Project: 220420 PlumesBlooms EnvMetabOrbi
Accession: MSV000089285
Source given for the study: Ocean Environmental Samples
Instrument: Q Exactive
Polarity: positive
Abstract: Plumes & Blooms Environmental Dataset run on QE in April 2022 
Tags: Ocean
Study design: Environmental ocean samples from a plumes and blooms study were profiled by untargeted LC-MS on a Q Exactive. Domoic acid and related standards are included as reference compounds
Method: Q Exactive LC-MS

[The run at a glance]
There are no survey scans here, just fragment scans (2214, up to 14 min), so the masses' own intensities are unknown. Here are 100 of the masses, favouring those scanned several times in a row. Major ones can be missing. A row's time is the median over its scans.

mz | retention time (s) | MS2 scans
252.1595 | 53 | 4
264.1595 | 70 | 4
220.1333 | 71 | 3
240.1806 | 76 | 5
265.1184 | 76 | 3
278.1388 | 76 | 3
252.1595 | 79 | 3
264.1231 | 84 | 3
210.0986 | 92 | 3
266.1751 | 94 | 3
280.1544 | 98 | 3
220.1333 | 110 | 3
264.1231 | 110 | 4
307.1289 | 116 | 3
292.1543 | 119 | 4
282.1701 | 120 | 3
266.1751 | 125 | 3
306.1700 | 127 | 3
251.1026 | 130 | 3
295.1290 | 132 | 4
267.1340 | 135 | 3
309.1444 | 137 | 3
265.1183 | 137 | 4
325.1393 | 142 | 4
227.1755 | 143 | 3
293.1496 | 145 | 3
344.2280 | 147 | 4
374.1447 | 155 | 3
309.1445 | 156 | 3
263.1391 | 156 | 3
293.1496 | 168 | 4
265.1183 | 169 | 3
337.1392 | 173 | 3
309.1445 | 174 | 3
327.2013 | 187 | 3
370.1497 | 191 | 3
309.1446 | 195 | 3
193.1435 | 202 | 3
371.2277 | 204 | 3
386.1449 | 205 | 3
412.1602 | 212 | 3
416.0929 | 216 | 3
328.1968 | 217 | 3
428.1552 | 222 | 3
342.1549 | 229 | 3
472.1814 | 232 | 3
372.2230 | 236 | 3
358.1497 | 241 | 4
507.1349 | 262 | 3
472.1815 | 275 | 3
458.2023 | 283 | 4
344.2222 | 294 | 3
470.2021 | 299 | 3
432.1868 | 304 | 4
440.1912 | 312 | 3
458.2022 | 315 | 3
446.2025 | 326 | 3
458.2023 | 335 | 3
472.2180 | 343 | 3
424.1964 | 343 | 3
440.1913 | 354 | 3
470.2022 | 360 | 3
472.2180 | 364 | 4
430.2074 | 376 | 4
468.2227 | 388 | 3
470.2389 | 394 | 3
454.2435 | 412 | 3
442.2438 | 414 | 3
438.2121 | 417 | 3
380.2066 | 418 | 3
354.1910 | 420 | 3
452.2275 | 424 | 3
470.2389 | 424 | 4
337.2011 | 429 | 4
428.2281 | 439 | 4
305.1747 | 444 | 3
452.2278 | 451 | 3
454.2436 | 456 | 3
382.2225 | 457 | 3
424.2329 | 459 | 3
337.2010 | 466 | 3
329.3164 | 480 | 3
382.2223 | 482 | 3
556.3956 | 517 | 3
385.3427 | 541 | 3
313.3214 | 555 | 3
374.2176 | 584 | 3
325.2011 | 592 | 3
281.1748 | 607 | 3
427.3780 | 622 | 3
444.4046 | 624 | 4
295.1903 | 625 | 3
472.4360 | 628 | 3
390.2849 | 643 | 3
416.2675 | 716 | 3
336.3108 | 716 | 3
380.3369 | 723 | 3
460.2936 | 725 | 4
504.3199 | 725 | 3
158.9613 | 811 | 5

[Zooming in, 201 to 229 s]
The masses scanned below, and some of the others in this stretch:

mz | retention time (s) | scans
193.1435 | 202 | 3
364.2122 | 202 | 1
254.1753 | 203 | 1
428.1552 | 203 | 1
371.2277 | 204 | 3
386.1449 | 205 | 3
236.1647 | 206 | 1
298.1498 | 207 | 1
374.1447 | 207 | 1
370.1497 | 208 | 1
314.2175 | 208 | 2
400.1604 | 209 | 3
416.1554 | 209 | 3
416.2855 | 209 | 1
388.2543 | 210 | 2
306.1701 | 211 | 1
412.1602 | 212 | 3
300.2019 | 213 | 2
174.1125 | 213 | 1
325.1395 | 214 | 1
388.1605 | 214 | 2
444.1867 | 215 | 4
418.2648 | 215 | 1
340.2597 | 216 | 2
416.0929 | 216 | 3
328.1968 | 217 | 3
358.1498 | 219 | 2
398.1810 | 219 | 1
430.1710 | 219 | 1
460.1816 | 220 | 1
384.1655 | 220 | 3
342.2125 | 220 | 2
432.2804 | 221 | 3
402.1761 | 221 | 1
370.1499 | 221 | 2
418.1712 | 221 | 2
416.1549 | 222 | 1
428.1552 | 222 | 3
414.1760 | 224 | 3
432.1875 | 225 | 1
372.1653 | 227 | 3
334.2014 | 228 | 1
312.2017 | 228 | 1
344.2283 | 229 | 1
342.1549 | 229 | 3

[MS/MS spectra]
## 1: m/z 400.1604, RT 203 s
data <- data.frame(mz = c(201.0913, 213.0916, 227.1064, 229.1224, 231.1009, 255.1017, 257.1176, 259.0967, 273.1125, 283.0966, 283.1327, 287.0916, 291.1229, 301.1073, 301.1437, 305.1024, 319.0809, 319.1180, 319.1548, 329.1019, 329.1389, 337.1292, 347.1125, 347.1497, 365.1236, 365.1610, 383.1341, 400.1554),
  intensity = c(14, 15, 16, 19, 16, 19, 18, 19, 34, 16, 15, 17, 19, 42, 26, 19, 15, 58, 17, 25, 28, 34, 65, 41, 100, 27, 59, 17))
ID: Ion formula C18H26NO9+; adduct and structure open.
Fragment ions:
  201.0913 C13H13O2+
  213.0916 C14H13O2+
  227.1064 C15H15O2+
  229.1224 C15H17O2+
  231.1009 C14H15O3+
  255.1017 C16H15O3+
  257.1176 C16H17O3+
  259.0967 C15H15O4+
  273.1125 C16H17O4+
  283.0966 C17H15O4+
  287.0916 C16H15O5+
  291.1229 C16H19O5+
  301.1073 C17H17O5+
  305.1024 C16H17O6+
  319.0809 C16H15O7+
  319.1180 C17H19O6+
  329.1019 C18H17O6+
  337.1292 C17H21O7+
  347.1125 C18H19O7+
  365.1236 C18H21O8+
  383.1341 C18H23O9+

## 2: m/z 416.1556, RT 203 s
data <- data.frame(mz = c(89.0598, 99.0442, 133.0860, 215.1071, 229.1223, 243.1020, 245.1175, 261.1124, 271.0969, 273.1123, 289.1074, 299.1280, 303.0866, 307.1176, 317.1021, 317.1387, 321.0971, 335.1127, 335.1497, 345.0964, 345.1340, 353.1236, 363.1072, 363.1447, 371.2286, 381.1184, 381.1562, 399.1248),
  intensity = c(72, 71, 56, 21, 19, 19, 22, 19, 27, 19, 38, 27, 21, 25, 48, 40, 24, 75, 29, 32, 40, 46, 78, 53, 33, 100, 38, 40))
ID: Ion C18H26NO10+, likely [M+NH4]+ of C18H22O10; structure open.
Fragment ions:
  89.0598 C4H9O2+
  99.0442 C5H7O2+
  133.0860 C6H13O3+
  215.1071 C14H15O2+
  229.1223 C15H17O2+
  243.1020 C15H15O3+
  245.1175 C15H17O3+
  261.1124 C15H17O4+
  271.0969 C16H15O4+
  273.1123 C16H17O4+
  289.1074 C16H17O5+
  303.0866 C16H15O6+
  307.1176 C16H19O6+
  317.1021 C17H17O6+
  321.0971 C16H17O7+
  335.1127 C17H19O7+
  345.0964 C18H17O7+
  353.1236 C17H21O8+
  363.1072 C18H19O8+
  381.1184 C18H21O9+

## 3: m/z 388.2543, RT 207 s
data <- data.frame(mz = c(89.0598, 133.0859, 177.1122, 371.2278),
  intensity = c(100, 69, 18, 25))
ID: Best structure, with high confidence: Octaethylene glycol, OCCOCCOCCOCCOCCOCCOCCOCCO (C16H34O9, [M+NH4]+).
Structure candidates for C16H34O9 [M+NH4]+, most likely first:
  Octaethylene glycol, OCCOCCOCCOCCOCCOCCOCCOCCO (91%)
  something else (9%)
Fragment ions:
  89.0598 C4H9O2+ (piece *CCOCCO)
  133.0859 C6H13O3+ (piece *CCOCCOCCO)
  177.1122 C8H17O4+ (piece *CCOCCOCCOCCO)
  371.2278 C16H35O9+

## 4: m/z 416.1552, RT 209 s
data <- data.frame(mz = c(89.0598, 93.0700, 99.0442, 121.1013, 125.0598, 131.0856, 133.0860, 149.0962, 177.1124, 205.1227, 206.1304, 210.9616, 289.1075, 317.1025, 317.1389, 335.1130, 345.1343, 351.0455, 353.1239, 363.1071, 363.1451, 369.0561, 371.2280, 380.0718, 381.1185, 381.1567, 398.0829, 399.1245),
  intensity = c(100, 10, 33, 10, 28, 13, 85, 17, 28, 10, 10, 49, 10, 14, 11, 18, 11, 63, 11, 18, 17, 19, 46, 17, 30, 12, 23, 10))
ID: Ion C18H26NO10+, likely [M+NH4]+ of C18H22O10; structure open.
Fragment ions:
  89.0598 C4H9O2+
  93.0700 C7H9+
  99.0442 C5H7O2+
  121.1013 C9H13+
  125.0598 C7H9O2+
  131.0856 C10H11+
  133.0860 C6H13O3+
  149.0962 C10H13O+
  177.1124 C8H17O4+
  205.1227 C13H17O2+
  206.1304 C13H18O2+•
  289.1075 C16H17O5+
  317.1025 C17H17O6+
  335.1130 C17H19O7+
  353.1239 C17H21O8+
  363.1071 C18H19O8+
  381.1185 C18H21O9+

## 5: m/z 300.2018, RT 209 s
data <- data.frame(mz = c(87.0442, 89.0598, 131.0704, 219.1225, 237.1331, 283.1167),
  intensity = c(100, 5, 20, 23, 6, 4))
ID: [M+NH4]+ of C12H26O7; best candidate, uncertain: Hexaethylene glycol, OCCOCCOCCOCCOCCOCCO.
Structure candidates for C12H26O7 [M+NH4]+, most likely first:
  Hexaethylene glycol, OCCOCCOCCOCCOCCOCCO (60%)
  something else (40%)
Fragment ions:
  87.0442 C4H7O2+
  89.0598 C4H9O2+
  131.0704 C6H11O3+
  219.1225 C10H19O5+
  237.1331 C10H21O6+

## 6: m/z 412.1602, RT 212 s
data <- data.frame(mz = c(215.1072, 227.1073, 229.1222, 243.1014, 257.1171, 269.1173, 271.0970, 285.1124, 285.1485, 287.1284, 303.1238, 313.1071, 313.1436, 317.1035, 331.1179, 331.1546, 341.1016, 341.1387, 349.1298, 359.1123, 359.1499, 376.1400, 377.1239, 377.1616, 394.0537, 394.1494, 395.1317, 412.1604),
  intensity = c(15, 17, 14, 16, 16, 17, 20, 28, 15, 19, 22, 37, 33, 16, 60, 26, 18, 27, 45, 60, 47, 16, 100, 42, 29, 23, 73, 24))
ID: Ion formula C19H26NO9+; adduct and structure open.
Fragment ions:
  215.1072 C14H15O2+
  227.1073 C15H15O2+
  229.1222 C15H17O2+
  243.1014 C15H15O3+
  257.1171 C16H17O3+
  269.1173 C17H17O3+
  271.0970 C16H15O4+
  285.1124 C17H17O4+
  285.1485 C18H21O3+
  287.1284 C17H19O4+
  303.1238 C17H19O5+
  313.1071 C18H17O5+
  331.1179 C18H19O6+
  341.1016 C19H17O6+
  359.1123 C19H19O7+
  376.1400 C19H22NO7+
  377.1239 C19H21O8+
  394.1494 C19H24NO8+
  412.1604 precursor

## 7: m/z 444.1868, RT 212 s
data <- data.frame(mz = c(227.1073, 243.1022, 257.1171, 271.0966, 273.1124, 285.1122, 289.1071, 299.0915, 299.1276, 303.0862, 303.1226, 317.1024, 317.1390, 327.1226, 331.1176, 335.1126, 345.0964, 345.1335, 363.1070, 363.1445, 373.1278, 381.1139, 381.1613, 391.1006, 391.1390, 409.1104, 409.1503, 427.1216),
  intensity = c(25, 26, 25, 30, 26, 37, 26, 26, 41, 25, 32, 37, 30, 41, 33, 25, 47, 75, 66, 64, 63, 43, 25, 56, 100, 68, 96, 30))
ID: Ion C20H30NO10+, likely [M+NH4]+ of C20H26O10; structure open.
Fragment ions:
  227.1073 C15H15O2+
  243.1022 C15H15O3+
  285.1122 C17H17O4+
  299.0915 C17H15O5+
  299.1276 C18H19O4+
  303.1226 C17H19O5+
  317.1024 C17H17O6+
  317.1390 C18H21O5+
  327.1226 C19H19O5+
  331.1176 C18H19O6+
  335.1126 C17H19O7+
  345.0964 C18H17O7+
  345.1335 C19H21O6+
  363.1070 C18H19O8+
  363.1445 C19H23O7+
  373.1278 C20H21O7+
  391.1390 C20H23O8+
  409.1503 C20H25O9+

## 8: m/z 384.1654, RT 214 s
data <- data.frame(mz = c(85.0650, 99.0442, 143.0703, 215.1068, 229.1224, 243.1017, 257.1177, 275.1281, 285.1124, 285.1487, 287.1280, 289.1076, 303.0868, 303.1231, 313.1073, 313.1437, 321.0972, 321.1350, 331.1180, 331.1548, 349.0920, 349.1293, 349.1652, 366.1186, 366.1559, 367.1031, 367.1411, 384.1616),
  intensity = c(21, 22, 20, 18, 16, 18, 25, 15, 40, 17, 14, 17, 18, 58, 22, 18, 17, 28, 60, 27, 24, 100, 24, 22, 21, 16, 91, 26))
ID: Ion formula C18H26NO8+; adduct and structure open.
Fragment ions:
  85.0650 C5H9O+
  99.0442 C5H7O2+
  143.0703 C7H11O3+
  215.1068 C14H15O2+
  229.1224 C15H17O2+
  243.1017 C15H15O3+
  257.1177 C16H17O3+
  275.1281 C16H19O4+
  285.1124 C17H17O4+
  287.1280 C17H19O4+
  289.1076 C16H17O5+
  303.0868 C16H15O6+
  303.1231 C17H19O5+
  313.1073 C18H17O5+
  321.0972 C16H17O7+
  331.1180 C18H19O6+
  349.1293 C18H21O7+
  366.1559 C18H24NO7+
  384.1616 precursor

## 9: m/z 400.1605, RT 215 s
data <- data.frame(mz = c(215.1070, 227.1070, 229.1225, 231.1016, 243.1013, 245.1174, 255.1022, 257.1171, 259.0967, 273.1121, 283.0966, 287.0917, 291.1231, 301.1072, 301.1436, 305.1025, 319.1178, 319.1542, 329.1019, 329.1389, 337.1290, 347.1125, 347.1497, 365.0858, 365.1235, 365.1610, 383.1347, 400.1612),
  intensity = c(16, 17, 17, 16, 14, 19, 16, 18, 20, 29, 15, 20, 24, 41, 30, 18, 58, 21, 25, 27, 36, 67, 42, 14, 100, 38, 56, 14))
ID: Ion C18H26NO9+, likely [M+NH4]+ of C18H22O9; structure open.
Fragment ions:
  215.1070 C14H15O2+
  227.1070 C15H15O2+
  229.1225 C15H17O2+
  231.1016 C14H15O3+
  243.1013 C15H15O3+
  245.1174 C15H17O3+
  255.1022 C16H15O3+
  257.1171 C16H17O3+
  259.0967 C15H15O4+
  273.1121 C16H17O4+
  283.0966 C17H15O4+
  287.0917 C16H15O5+
  291.1231 C16H19O5+
  301.1072 C17H17O5+
  305.1025 C16H17O6+
  319.1178 C17H19O6+
  329.1019 C18H17O6+
  337.1290 C17H21O7+
  347.1125 C18H19O7+
  365.1235 C18H21O8+
  383.1347 C18H23O9+
  400.1612 precursor

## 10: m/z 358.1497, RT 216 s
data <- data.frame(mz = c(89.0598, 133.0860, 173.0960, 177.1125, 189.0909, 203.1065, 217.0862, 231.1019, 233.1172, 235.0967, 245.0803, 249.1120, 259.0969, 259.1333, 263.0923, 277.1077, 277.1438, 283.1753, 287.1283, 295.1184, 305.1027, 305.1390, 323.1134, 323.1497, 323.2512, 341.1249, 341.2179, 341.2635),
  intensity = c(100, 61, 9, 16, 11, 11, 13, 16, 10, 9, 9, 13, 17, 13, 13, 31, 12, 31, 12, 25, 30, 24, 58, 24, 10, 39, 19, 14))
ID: Ion C16H24NO8+, likely [M+NH4]+ of C16H20O8; structure open.
Fragment ions:
  89.0598 C4H9O2+
  133.0860 C6H13O3+
  173.0960 C12H13O+
  177.1125 C8H17O4+
  189.0909 C12H13O2+
  203.1065 C13H15O2+
  217.0862 C13H13O3+
  231.1019 C14H15O3+
  233.1172 C14H17O3+
  235.0967 C13H15O4+
  245.0803 C14H13O4+
  249.1120 C14H17O4+
  259.0969 C15H15O4+
  263.0923 C14H15O5+
  277.1077 C15H17O5+
  295.1184 C15H19O6+
  305.1027 C16H17O6+
  323.1134 C16H19O7+

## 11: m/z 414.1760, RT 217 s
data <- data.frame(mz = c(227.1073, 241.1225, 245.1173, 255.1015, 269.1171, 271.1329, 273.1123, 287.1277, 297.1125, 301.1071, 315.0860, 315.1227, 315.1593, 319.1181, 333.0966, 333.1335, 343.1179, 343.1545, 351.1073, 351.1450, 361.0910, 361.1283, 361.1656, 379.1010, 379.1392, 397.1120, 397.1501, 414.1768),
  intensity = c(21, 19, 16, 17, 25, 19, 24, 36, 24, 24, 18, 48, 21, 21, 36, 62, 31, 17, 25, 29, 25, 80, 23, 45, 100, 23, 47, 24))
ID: Ion C19H28NO9+, likely [M+NH4]+ of C19H24O9; structure open.
Fragment ions:
  227.1073 C15H15O2+
  241.1225 C16H17O2+
  245.1173 C15H17O3+
  255.1015 C16H15O3+
  269.1171 C17H17O3+
  271.1329 C17H19O3+
  273.1123 C16H17O4+
  287.1277 C17H19O4+
  297.1125 C18H17O4+
  301.1071 C17H17O5+
  315.0860 C17H15O6+
  315.1227 C18H19O5+
  319.1181 C17H19O6+
  333.0966 C17H17O7+
  333.1335 C18H21O6+
  343.1179 C19H19O6+
  351.1073 C17H19O8+
  351.1450 C18H23O7+
  361.1283 C19H21O7+
  379.1392 C19H23O8+
  397.1501 C19H25O9+
  414.1768 precursor

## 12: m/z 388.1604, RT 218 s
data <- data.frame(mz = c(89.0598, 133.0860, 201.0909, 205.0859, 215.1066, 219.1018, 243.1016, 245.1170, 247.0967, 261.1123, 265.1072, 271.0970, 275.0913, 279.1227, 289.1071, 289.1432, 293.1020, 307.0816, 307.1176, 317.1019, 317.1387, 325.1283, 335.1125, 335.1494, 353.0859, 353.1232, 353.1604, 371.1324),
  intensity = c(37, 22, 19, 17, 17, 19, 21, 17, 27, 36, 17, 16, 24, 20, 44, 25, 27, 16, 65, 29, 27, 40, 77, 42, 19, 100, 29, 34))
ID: Ion C17H26NO9+, likely [M+NH4]+ of C17H22O9; structure open.
Fragment ions:
  89.0598 C4H9O2+
  133.0860 C6H13O3+
  201.0909 C13H13O2+
  205.0859 C12H13O3+
  215.1066 C14H15O2+
  219.1018 C13H15O3+
  243.1016 C15H15O3+
  245.1170 C15H17O3+
  247.0967 C14H15O4+
  261.1123 C15H17O4+
  265.1072 C14H17O5+
  271.0970 C16H15O4+
  275.0913 C15H15O5+
  279.1227 C15H19O5+
  289.1071 C16H17O5+
  293.1020 C15H17O6+
  307.0816 C15H15O7+
  307.1176 C16H19O6+
  317.1019 C17H17O6+
  325.1283 C16H21O7+
  335.1125 C17H19O7+
  353.1232 C17H21O8+

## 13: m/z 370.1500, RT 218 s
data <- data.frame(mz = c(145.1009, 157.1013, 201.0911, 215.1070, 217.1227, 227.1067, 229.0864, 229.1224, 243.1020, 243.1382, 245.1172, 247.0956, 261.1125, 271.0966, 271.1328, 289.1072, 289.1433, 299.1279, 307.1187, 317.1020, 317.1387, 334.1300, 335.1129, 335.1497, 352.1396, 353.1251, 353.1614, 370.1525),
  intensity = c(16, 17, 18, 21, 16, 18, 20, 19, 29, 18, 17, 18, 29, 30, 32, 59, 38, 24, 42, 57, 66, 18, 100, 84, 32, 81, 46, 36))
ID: Ion formula C17H24NO8+; adduct and structure open.
Fragment ions:
  145.1009 C11H13+
  157.1013 C12H13+
  201.0911 C13H13O2+
  215.1070 C14H15O2+
  217.1227 C14H17O2+
  227.1067 C15H15O2+
  229.0864 C14H13O3+
  229.1224 C15H17O2+
  243.1020 C15H15O3+
  243.1382 C16H19O2+
  245.1172 C15H17O3+
  261.1125 C15H17O4+
  271.0966 C16H15O4+
  289.1072 C16H17O5+
  307.1187 C16H19O6+
  317.1020 C17H17O6+
  335.1129 C17H19O7+
  352.1396 C17H22NO7+
  370.1525 precursor

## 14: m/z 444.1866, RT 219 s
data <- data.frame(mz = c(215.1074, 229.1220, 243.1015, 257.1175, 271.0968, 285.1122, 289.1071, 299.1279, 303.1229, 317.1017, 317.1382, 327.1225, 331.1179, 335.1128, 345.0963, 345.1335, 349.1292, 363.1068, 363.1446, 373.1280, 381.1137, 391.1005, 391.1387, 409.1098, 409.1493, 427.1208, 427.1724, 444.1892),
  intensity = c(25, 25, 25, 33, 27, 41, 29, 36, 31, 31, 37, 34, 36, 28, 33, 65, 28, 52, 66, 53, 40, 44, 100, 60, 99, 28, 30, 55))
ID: Ion formula C20H30NO10+; adduct and structure open.
Fragment ions:
  215.1074 C14H15O2+
  229.1220 C15H17O2+
  243.1015 C15H15O3+
  285.1122 C17H17O4+
  299.1279 C18H19O4+
  303.1229 C17H19O5+
  317.1017 C17H17O6+
  317.1382 C18H21O5+
  327.1225 C19H19O5+
  331.1179 C18H19O6+
  335.1128 C17H19O7+
  345.0963 C18H17O7+
  345.1335 C19H21O6+
  349.1292 C18H21O7+
  363.1068 C18H19O8+
  363.1446 C19H23O7+
  373.1280 C20H21O7+
  391.1387 C20H23O8+
  409.1493 C20H25O9+
  444.1892 precursor

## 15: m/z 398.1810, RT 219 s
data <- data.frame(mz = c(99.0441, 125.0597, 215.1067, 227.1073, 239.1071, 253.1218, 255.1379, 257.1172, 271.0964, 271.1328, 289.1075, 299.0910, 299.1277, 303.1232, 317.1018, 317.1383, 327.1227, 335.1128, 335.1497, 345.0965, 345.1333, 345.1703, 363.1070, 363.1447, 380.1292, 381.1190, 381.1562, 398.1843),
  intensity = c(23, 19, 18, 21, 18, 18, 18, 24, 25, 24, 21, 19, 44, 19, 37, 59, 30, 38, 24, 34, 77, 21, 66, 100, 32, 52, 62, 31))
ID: Ion C19H28NO8+, likely [M+NH4]+ of C19H24O8; structure open.
Fragment ions:
  99.0441 C5H7O2+
  125.0597 C7H9O2+
  215.1067 C14H15O2+
  239.1071 C16H15O2+
  253.1218 C17H17O2+
  255.1379 C17H19O2+
  257.1172 C16H17O3+
  271.0964 C16H15O4+
  271.1328 C17H19O3+
  289.1075 C16H17O5+
  299.0910 C17H15O5+
  299.1277 C18H19O4+
  303.1232 C17H19O5+
  317.1018 C17H17O6+
  317.1383 C18H21O5+
  327.1227 C19H19O5+
  335.1128 C17H19O7+
  335.1497 C18H23O6+
  345.1333 C19H21O6+
  363.1447 C19H23O7+
  398.1843 precursor

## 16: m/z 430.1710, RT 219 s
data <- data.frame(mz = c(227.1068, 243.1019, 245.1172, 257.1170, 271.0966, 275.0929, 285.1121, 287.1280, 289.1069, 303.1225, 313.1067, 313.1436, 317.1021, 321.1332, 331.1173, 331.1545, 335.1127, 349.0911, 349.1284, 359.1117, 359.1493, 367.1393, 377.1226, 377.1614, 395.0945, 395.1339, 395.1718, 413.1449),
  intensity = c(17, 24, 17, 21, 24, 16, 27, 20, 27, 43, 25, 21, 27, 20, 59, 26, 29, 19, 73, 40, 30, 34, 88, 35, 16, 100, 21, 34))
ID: Ion C19H28NO10+, likely [M+NH4]+ of C19H24O10; structure open.
Fragment ions:
  227.1068 C15H15O2+
  245.1172 C15H17O3+
  257.1170 C16H17O3+
  271.0966 C16H15O4+
  285.1121 C17H17O4+
  287.1280 C17H19O4+
  289.1069 C16H17O5+
  303.1225 C17H19O5+
  313.1067 C18H17O5+
  317.1021 C17H17O6+
  321.1332 C17H21O6+
  331.1173 C18H19O6+
  335.1127 C17H19O7+
  349.0911 C17H17O8+
  349.1284 C18H21O7+
  359.1117 C19H19O7+
  367.1393 C18H23O8+
  377.1226 C19H21O8+
  395.1339 C19H23O9+
  413.1449 C19H25O10+

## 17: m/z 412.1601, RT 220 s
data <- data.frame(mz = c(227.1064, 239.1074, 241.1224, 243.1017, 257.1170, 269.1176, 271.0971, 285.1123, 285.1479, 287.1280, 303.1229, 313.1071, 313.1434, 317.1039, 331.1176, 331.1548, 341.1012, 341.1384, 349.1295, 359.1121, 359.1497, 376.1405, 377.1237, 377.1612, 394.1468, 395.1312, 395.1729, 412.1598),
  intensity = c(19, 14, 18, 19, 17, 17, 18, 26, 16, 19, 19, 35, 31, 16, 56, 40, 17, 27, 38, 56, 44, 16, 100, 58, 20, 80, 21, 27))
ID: Ion C19H26NO9+, likely [M+NH4]+ of C19H22O9; structure open.
Fragment ions:
  227.1064 C15H15O2+
  239.1074 C16H15O2+
  241.1224 C16H17O2+
  243.1017 C15H15O3+
  257.1170 C16H17O3+
  269.1176 C17H17O3+
  271.0971 C16H15O4+
  285.1123 C17H17O4+
  285.1479 C18H21O3+
  287.1280 C17H19O4+
  303.1229 C17H19O5+
  313.1071 C18H17O5+
  331.1176 C18H19O6+
  341.1012 C19H17O6+
  359.1121 C19H19O7+
  377.1237 C19H21O8+
  412.1598 precursor

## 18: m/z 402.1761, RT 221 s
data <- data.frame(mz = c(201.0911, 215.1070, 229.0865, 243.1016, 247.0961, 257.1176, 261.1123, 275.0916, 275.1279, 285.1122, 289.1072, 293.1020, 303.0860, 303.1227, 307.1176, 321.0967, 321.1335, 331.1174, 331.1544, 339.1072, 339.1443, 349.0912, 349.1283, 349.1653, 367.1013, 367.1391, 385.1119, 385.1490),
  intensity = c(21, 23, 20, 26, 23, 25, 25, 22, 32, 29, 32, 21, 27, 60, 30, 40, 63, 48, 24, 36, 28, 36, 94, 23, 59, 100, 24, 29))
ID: Ion C18H28NO9+, likely [M+NH4]+ of C18H24O9; structure open.
Fragment ions:
  201.0911 C13H13O2+
  215.1070 C14H15O2+
  243.1016 C15H15O3+
  257.1176 C16H17O3+
  261.1123 C15H17O4+
  275.0916 C15H15O5+
  275.1279 C16H19O4+
  285.1122 C17H17O4+
  289.1072 C16H17O5+
  293.1020 C15H17O6+
  303.0860 C16H15O6+
  303.1227 C17H19O5+
  307.1176 C16H19O6+
  321.0967 C16H17O7+
  321.1335 C17H21O6+
  331.1174 C18H19O6+
  339.1072 C16H19O8+
  339.1443 C17H23O7+
  349.1283 C18H21O7+
  367.1391 C18H23O8+
  385.1490 C18H25O9+

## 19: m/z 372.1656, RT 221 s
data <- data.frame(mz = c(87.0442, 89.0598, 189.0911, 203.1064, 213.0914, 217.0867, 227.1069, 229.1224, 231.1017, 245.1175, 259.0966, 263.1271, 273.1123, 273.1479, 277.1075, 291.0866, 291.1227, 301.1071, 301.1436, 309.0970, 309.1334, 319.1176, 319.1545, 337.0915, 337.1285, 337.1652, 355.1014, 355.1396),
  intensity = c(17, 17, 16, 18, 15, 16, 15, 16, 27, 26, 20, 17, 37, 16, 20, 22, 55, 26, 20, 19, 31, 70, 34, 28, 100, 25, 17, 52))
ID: Ion C17H26NO8+, likely [M+NH4]+ of C17H22O8; structure open.
Fragment ions:
  87.0442 C4H7O2+
  89.0598 C4H9O2+
  189.0911 C12H13O2+
  203.1064 C13H15O2+
  213.0914 C14H13O2+
  227.1069 C15H15O2+
  229.1224 C15H17O2+
  231.1017 C14H15O3+
  245.1175 C15H17O3+
  259.0966 C15H15O4+
  263.1271 C15H19O4+
  273.1123 C16H17O4+
  277.1075 C15H17O5+
  291.0866 C15H15O6+
  291.1227 C16H19O5+
  301.1071 C17H17O5+
  309.0970 C15H17O7+
  309.1334 C16H21O6+
  319.1176 C17H19O6+
  337.1285 C17H21O7+
  355.1396 C17H23O8+

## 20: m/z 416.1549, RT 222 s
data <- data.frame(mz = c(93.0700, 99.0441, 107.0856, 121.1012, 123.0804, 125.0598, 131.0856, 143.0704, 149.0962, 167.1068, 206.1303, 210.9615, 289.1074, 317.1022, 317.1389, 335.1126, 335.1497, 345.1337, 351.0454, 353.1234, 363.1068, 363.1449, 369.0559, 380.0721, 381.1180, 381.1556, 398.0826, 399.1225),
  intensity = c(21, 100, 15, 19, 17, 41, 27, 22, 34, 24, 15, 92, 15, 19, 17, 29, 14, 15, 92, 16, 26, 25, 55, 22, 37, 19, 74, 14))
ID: Ion C18H26NO10+, likely [M+NH4]+ of C18H22O10; structure open.
Fragment ions:
  93.0700 C7H9+
  99.0441 C5H7O2+
  107.0856 C8H11+
  121.1012 C9H13+
  123.0804 C8H11O+
  125.0598 C7H9O2+
  131.0856 C10H11+
  143.0704 C7H11O3+
  149.0962 C10H13O+
  167.1068 C10H15O2+
  206.1303 C13H18O2+•
  289.1074 C16H17O5+
  317.1022 C17H17O6+
  335.1126 C17H19O7+
  353.1234 C17H21O8+
  363.1068 C18H19O8+
  381.1180 C18H21O9+

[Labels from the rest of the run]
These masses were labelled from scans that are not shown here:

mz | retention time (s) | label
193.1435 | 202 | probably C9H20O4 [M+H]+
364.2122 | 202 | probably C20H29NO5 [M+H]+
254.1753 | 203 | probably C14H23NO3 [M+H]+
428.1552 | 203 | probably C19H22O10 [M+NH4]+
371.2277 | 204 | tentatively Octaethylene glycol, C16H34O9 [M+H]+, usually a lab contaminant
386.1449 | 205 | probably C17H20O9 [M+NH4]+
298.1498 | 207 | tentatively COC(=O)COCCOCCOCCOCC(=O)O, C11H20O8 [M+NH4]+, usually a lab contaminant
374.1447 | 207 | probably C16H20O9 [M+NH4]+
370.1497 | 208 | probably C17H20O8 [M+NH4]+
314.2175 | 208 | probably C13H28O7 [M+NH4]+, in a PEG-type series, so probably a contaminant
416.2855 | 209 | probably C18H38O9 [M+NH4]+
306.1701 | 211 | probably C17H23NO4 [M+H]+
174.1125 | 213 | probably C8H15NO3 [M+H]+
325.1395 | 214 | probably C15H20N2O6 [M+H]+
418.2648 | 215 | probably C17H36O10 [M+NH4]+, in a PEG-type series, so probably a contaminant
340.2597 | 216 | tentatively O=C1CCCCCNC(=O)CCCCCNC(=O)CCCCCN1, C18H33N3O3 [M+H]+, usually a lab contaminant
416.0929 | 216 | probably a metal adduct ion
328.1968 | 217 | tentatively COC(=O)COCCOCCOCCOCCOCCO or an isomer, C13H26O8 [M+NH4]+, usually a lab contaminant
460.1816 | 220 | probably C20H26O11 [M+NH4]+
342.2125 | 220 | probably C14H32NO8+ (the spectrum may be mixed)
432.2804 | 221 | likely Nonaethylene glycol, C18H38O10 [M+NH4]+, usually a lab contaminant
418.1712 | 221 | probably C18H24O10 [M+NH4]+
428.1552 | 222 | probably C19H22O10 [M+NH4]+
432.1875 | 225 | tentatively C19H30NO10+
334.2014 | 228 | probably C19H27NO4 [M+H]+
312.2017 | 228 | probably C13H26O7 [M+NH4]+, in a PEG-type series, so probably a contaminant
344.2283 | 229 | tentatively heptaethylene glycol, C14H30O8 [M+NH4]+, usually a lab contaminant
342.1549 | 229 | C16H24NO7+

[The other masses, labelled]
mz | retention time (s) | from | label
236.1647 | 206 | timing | probably [M+H-H2O]+ of the molecule that gives 254.1753 (C14H23NO3)
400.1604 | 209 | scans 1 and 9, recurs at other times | probably C18H22O9 [M+NH4]+ (perhaps background, or a peak's tail)
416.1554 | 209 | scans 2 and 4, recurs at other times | probably C18H22O10 [M+NH4]+ (perhaps background, or a peak's tail)
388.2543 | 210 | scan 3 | Octaethylene glycol, C16H34O9 [M+NH4]+, usually a lab contaminant
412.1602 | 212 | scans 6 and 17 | probably C19H22O9 [M+NH4]+
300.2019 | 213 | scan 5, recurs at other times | tentatively Hexaethylene glycol, C12H26O7 [M+NH4]+, usually a lab contaminant (perhaps background, or a peak's tail)
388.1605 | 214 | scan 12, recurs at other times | probably C17H22O9 [M+NH4]+ (perhaps background, or a peak's tail)
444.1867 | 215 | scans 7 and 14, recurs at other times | probably C20H26O10 [M+NH4]+ (perhaps background, or a peak's tail)
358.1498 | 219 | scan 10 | probably C16H20O8 [M+NH4]+
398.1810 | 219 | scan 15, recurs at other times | probably C19H24O8 [M+NH4]+ (perhaps background, or a peak's tail)
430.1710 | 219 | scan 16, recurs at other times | probably C19H24O10 [M+NH4]+ (perhaps background, or a peak's tail)
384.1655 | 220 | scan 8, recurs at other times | C18H26NO8+ (perhaps background, or a peak's tail)
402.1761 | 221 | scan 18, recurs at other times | probably C18H24O9 [M+NH4]+ (perhaps background, or a peak's tail)
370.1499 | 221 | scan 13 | C17H24NO8+
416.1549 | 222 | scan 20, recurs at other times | probably C18H22O10 [M+NH4]+ (perhaps background, or a peak's tail)
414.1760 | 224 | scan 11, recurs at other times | probably C19H24O9 [M+NH4]+ (perhaps background, or a peak's tail)
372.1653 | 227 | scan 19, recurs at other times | probably C17H22O8 [M+NH4]+ (perhaps background, or a peak's tail)

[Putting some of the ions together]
- At 203 s, 2 masses probably come from one molecule, C14H23NO3: 254.1753 [M+H]+ and 236.1647 [M+H-H2O]+.